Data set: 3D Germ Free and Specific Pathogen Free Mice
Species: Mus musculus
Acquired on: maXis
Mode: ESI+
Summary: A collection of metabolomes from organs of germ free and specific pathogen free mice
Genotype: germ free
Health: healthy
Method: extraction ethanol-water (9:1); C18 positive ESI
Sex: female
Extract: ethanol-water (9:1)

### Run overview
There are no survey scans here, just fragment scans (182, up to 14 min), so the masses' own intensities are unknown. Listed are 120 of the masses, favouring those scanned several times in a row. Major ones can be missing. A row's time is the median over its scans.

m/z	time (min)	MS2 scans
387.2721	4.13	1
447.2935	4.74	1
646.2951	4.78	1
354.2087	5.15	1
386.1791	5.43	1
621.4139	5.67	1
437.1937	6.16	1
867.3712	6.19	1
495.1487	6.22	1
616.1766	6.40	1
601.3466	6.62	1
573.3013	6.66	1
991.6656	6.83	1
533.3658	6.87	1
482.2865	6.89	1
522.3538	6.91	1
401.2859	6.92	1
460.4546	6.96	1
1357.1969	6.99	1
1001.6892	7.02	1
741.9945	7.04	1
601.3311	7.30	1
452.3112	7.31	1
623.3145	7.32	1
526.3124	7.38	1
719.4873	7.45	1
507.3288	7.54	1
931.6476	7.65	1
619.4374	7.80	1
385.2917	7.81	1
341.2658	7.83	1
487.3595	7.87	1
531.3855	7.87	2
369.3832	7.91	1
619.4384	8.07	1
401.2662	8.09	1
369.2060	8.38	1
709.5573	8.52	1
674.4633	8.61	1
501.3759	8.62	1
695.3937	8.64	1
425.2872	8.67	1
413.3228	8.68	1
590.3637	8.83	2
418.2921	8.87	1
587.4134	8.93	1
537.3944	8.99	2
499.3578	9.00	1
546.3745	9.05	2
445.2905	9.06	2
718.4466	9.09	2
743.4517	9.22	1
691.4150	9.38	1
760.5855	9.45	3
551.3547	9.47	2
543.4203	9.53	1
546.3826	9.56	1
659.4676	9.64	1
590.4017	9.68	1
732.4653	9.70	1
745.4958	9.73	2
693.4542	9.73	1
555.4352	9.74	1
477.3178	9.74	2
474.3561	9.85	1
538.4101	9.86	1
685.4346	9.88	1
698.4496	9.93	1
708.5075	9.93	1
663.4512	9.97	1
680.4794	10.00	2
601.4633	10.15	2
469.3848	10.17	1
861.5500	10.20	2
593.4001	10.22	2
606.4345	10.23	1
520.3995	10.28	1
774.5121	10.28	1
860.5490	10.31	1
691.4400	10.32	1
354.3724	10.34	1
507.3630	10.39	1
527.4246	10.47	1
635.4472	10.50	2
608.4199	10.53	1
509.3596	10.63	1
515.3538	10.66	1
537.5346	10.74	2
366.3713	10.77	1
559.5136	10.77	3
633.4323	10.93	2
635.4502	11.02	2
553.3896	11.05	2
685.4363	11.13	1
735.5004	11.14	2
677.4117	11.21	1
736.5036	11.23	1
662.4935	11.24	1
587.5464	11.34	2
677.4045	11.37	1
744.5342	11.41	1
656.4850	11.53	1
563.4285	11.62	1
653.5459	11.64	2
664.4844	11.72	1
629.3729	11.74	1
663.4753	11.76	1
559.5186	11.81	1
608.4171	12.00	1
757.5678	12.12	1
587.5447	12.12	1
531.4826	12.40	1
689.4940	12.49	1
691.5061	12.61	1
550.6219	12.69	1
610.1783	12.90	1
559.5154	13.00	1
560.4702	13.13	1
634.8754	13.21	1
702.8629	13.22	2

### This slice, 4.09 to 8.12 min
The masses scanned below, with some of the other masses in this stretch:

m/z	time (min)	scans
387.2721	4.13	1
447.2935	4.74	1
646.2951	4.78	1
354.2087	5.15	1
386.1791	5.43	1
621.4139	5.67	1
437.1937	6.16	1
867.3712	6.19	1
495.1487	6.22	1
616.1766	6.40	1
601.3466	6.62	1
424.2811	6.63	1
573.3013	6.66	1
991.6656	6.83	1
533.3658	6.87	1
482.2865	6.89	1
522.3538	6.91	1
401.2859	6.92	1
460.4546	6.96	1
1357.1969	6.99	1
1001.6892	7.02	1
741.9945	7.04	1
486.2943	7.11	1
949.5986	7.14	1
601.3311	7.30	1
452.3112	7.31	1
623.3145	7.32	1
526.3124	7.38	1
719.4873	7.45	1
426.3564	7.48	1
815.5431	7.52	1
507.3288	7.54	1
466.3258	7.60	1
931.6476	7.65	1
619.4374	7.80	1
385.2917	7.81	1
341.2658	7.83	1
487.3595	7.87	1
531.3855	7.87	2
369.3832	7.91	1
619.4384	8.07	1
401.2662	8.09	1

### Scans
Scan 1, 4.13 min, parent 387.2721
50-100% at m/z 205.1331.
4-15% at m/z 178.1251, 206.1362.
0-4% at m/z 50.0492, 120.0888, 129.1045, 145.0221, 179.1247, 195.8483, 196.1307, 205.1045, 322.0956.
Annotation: Tentative composition C20H36N4NaO2+. A better scan would help confirm this. Confidence 0.76.
Fragment ions: m/z 205.1331 C12H17N2O+

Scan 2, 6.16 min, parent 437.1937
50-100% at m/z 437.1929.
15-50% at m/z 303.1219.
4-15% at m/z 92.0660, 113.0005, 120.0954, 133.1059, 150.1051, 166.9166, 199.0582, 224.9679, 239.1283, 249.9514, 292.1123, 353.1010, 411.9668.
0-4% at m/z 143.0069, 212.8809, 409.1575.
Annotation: Tentative composition C24H30NaO6+.

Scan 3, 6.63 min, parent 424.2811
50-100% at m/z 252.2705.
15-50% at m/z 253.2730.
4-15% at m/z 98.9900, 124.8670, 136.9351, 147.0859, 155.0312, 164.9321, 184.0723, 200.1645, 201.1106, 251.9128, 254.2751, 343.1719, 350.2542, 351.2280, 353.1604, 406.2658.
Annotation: Tentative composition C20H43NO6P+.

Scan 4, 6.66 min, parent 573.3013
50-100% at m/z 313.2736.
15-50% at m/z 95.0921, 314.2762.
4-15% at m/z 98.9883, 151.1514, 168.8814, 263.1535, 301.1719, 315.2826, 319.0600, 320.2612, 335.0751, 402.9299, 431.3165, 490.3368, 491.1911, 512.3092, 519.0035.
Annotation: Tentative composition C25H50O12P+. A better scan would help confirm this.

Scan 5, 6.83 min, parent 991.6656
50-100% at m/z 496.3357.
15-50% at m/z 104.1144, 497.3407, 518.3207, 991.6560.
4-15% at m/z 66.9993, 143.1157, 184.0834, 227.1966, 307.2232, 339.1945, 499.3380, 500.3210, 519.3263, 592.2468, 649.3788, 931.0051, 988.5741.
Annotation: The ion is C48H101N2O14P2+. A better scan would help confirm this. Confidence 0.95.
Fragment ions: m/z 307.2232 C14H31N2O5+

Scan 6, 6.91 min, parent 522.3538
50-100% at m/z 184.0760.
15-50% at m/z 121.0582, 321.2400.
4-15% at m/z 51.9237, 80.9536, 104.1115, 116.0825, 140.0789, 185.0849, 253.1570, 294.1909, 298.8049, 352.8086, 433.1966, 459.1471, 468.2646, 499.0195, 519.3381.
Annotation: The ion is C26H53NO7P+.

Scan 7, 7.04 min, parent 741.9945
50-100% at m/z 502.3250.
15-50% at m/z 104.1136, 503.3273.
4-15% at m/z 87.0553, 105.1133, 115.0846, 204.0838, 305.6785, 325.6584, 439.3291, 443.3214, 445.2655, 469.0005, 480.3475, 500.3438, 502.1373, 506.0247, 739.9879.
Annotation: Low-mass fragments fit 105.1133 C3H13N4+, 87.0553 C3H7N2O+.

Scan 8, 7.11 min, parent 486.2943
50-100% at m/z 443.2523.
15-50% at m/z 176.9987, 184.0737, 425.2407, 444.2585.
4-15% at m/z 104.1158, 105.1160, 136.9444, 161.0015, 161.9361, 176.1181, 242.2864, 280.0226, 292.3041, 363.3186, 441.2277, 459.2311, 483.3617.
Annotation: Tentative composition C23H46NNaO6P+. Confidence 0.82. Likely class: Glycerophospholipids.
Fragment ions: m/z 425.2407 C21H39NaO5P+ (loss of C2H7NO); m/z 443.2523 C21H41NaO6P+ (loss of C2H5N)

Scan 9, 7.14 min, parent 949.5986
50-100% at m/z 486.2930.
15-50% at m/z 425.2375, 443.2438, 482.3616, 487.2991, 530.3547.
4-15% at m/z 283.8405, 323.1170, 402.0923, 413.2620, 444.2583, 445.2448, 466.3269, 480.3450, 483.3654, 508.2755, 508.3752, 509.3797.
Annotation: Tentative composition C46H92N2NaO12P2+. Another ion of the same compound would help confirm this. Confidence 0.77.

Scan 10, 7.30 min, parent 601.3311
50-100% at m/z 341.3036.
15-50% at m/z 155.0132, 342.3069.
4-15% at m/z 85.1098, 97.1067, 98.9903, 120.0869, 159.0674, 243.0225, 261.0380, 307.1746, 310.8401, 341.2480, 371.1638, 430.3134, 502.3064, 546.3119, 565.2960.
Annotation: Likely the lipid LPI 18:0 (C27H53O12P, [M+H]+). A better scan would help confirm this. Confidence 0.70.
Fragment ions: m/z 307.1746 C14H27O7+; m/z 341.3036 C21H41O3+

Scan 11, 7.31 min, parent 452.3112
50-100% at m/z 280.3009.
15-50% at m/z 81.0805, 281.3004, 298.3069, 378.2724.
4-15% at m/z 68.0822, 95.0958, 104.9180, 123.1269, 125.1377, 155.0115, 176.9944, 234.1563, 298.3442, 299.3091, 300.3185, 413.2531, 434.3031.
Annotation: Tentative composition C22H47NO6P+. A better scan would help confirm this.

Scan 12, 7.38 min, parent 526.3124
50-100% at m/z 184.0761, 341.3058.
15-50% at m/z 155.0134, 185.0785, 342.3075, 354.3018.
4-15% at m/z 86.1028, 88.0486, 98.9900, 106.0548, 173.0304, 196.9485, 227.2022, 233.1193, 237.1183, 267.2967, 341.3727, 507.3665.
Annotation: Likely the lipid LPS 18:0 (C24H48NO9P, [M+H]+). Confidence 0.75.
Fragment ions: m/z 184.0761 C12H10NO+; m/z 196.9485 C3H2O8P+; m/z 341.3058 C21H41O3+; m/z 354.3018 C21H40NO3+

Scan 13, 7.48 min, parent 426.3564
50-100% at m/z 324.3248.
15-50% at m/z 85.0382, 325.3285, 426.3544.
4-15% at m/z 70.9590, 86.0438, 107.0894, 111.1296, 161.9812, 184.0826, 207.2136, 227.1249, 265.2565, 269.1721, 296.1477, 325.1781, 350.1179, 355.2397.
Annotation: Tentative composition C25H48NO4+. A better scan would help confirm this. Confidence 0.79.
Fragment ions: m/z 324.3248 C21H42NO+; m/z 426.3544 precursor

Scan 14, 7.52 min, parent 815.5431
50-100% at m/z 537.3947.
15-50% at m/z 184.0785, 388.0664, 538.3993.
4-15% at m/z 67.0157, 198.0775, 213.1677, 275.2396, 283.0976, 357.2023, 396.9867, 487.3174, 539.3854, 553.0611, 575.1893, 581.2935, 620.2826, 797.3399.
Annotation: Tentative composition C44H80O11P+. Another ion of the same compound would help confirm this.

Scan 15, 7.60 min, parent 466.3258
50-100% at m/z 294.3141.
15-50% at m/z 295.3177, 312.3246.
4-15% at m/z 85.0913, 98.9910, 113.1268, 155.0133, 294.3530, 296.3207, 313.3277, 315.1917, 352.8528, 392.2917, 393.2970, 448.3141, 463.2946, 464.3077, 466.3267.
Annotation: A weak lead: LPE O-18:1, C23H48NO6P, [M+H]+. A better scan would help confirm this. Confidence 0.68.
Fragment ions: m/z 294.3141 C20H40N+; m/z 312.3246 C20H42NO+; m/z 315.1917 C13H32O6P+; m/z 392.2917 C20H43NO4P+ (loss of C3H6O2); m/z 466.3267 precursor

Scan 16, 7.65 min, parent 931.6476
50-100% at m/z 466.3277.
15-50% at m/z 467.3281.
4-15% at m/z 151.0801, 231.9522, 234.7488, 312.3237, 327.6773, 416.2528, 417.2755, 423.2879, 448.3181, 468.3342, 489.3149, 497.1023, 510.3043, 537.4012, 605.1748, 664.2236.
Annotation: Appears at about the same time as scan 15, and together they fit one molecule, C23H48NO6P, as [M+H]+ there and [2M+H]+ here. So this ion is probably C46H97N2O12P2+.
Fragment ions: m/z 448.3181 C23H47NO5P+; m/z 466.3277 C23H49NO6P+

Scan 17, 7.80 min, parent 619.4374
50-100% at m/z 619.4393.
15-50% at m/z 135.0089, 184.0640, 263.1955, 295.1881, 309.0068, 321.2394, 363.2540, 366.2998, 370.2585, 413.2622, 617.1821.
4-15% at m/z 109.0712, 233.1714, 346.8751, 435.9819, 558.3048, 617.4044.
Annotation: Tentative composition C31H64NaO10+. Another ion of the same compound would help confirm this. Some main peaks are unassigned, so the spectrum may be mixed.

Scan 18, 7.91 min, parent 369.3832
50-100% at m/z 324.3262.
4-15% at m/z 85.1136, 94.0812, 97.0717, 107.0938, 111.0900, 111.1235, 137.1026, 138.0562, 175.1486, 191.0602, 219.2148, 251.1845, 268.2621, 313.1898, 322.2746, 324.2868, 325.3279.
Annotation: Likely formula C23H48N2O ([M+H]+, ion C23H49N2O+). Confidence 0.84.
Structure candidates for C23H48N2O [M+H]+, most likely first: Stearamidopropyl dimethylamine, CCCCCCCCCCCCCCCCCC(=O)NCCCN(C)C (0.46); N-[3-(dimethylamino)propyl]-16-methylheptadecanamide, CC(C)CCCCCCCCCCCCCCC(=O)NCCCN(C)C (0.10); N-[1-(dimethylamino)propan-2-yl]octadecanamide, CCCCCCCCCCCCCCCCCC(=O)NC(C)CN(C)C (0.05); other (0.39)
Fragment ions: m/z 175.1486 C13H19+; m/z 268.2621 C17H34NO+; m/z 324.3262 C21H42NO+ (loss of C2H7N)

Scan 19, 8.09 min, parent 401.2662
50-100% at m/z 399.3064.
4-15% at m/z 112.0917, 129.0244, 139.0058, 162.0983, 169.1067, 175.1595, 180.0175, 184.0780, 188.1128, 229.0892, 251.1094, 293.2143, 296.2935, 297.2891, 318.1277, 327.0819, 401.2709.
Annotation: Tentative composition C23H38NaO4+. Another ion of the same compound would help confirm this. Some main peaks are unassigned, so the spectrum may be mixed.

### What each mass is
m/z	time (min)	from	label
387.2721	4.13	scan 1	tentatively C20H36N4NaO2+
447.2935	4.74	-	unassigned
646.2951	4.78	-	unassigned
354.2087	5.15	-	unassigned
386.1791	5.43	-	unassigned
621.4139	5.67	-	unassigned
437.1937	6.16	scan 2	tentatively C24H30NaO6+
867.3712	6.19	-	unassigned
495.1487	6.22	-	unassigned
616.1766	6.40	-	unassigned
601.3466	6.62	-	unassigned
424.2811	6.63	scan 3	tentatively C20H43NO6P+
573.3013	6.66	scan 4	tentatively C25H50O12P+
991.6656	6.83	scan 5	probably C48H101N2O14P2+
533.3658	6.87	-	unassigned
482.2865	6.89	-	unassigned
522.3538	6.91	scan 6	probably C26H53NO7P+
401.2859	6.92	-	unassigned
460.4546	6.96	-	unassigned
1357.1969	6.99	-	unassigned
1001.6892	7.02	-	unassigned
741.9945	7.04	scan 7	unassigned
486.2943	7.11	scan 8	tentatively C23H46NNaO6P+
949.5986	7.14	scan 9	tentatively C46H92N2NaO12P2+
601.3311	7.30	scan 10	likely LPI 18:0, C27H53O12P [M+H]+
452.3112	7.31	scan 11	tentatively C22H47NO6P+
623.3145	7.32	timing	probably [M+Na]+ of the molecule that gives 601.3311 (likely LPI 18:0)
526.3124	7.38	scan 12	likely LPS 18:0, C24H48NO9P [M+H]+
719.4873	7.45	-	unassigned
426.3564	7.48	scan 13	tentatively C25H48NO4+
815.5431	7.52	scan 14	tentatively C44H80O11P+
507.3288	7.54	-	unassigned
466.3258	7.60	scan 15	tentatively LPE O-18:1, C23H48NO6P [M+H]+
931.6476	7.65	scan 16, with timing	probably [2M+H]+ of the molecule that gives 466.3258 (tentatively LPE O-18:1)
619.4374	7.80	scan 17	tentatively C31H64NaO10+ (the spectrum may be mixed), in a PEG-type series, so probably a contaminant
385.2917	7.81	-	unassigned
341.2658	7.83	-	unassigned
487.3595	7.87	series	likely an ethoxylated polymer, in a series 44.026 Da apart in neutral mass
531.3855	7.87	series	likely an ethoxylated polymer, in a series 44.026 Da apart in neutral mass
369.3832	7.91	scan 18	probably C23H48N2O [M+H]+
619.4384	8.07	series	likely an ethoxylated polymer, in a series 44.026 Da apart in neutral mass
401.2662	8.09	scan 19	tentatively C23H38NaO4+ (the spectrum may be mixed)

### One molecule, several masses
- At 7.30 min, 2 masses probably come from one molecule, likely LPI 18:0 (C27H53O12P): 601.3311 [M+H]+ and 623.3145 [M+Na]+.
- At 7.60 min, 2 masses probably come from one molecule, tentatively LPE O-18:1 (C23H48NO6P): 466.3258 [M+H]+ and 931.6476 [2M+H]+.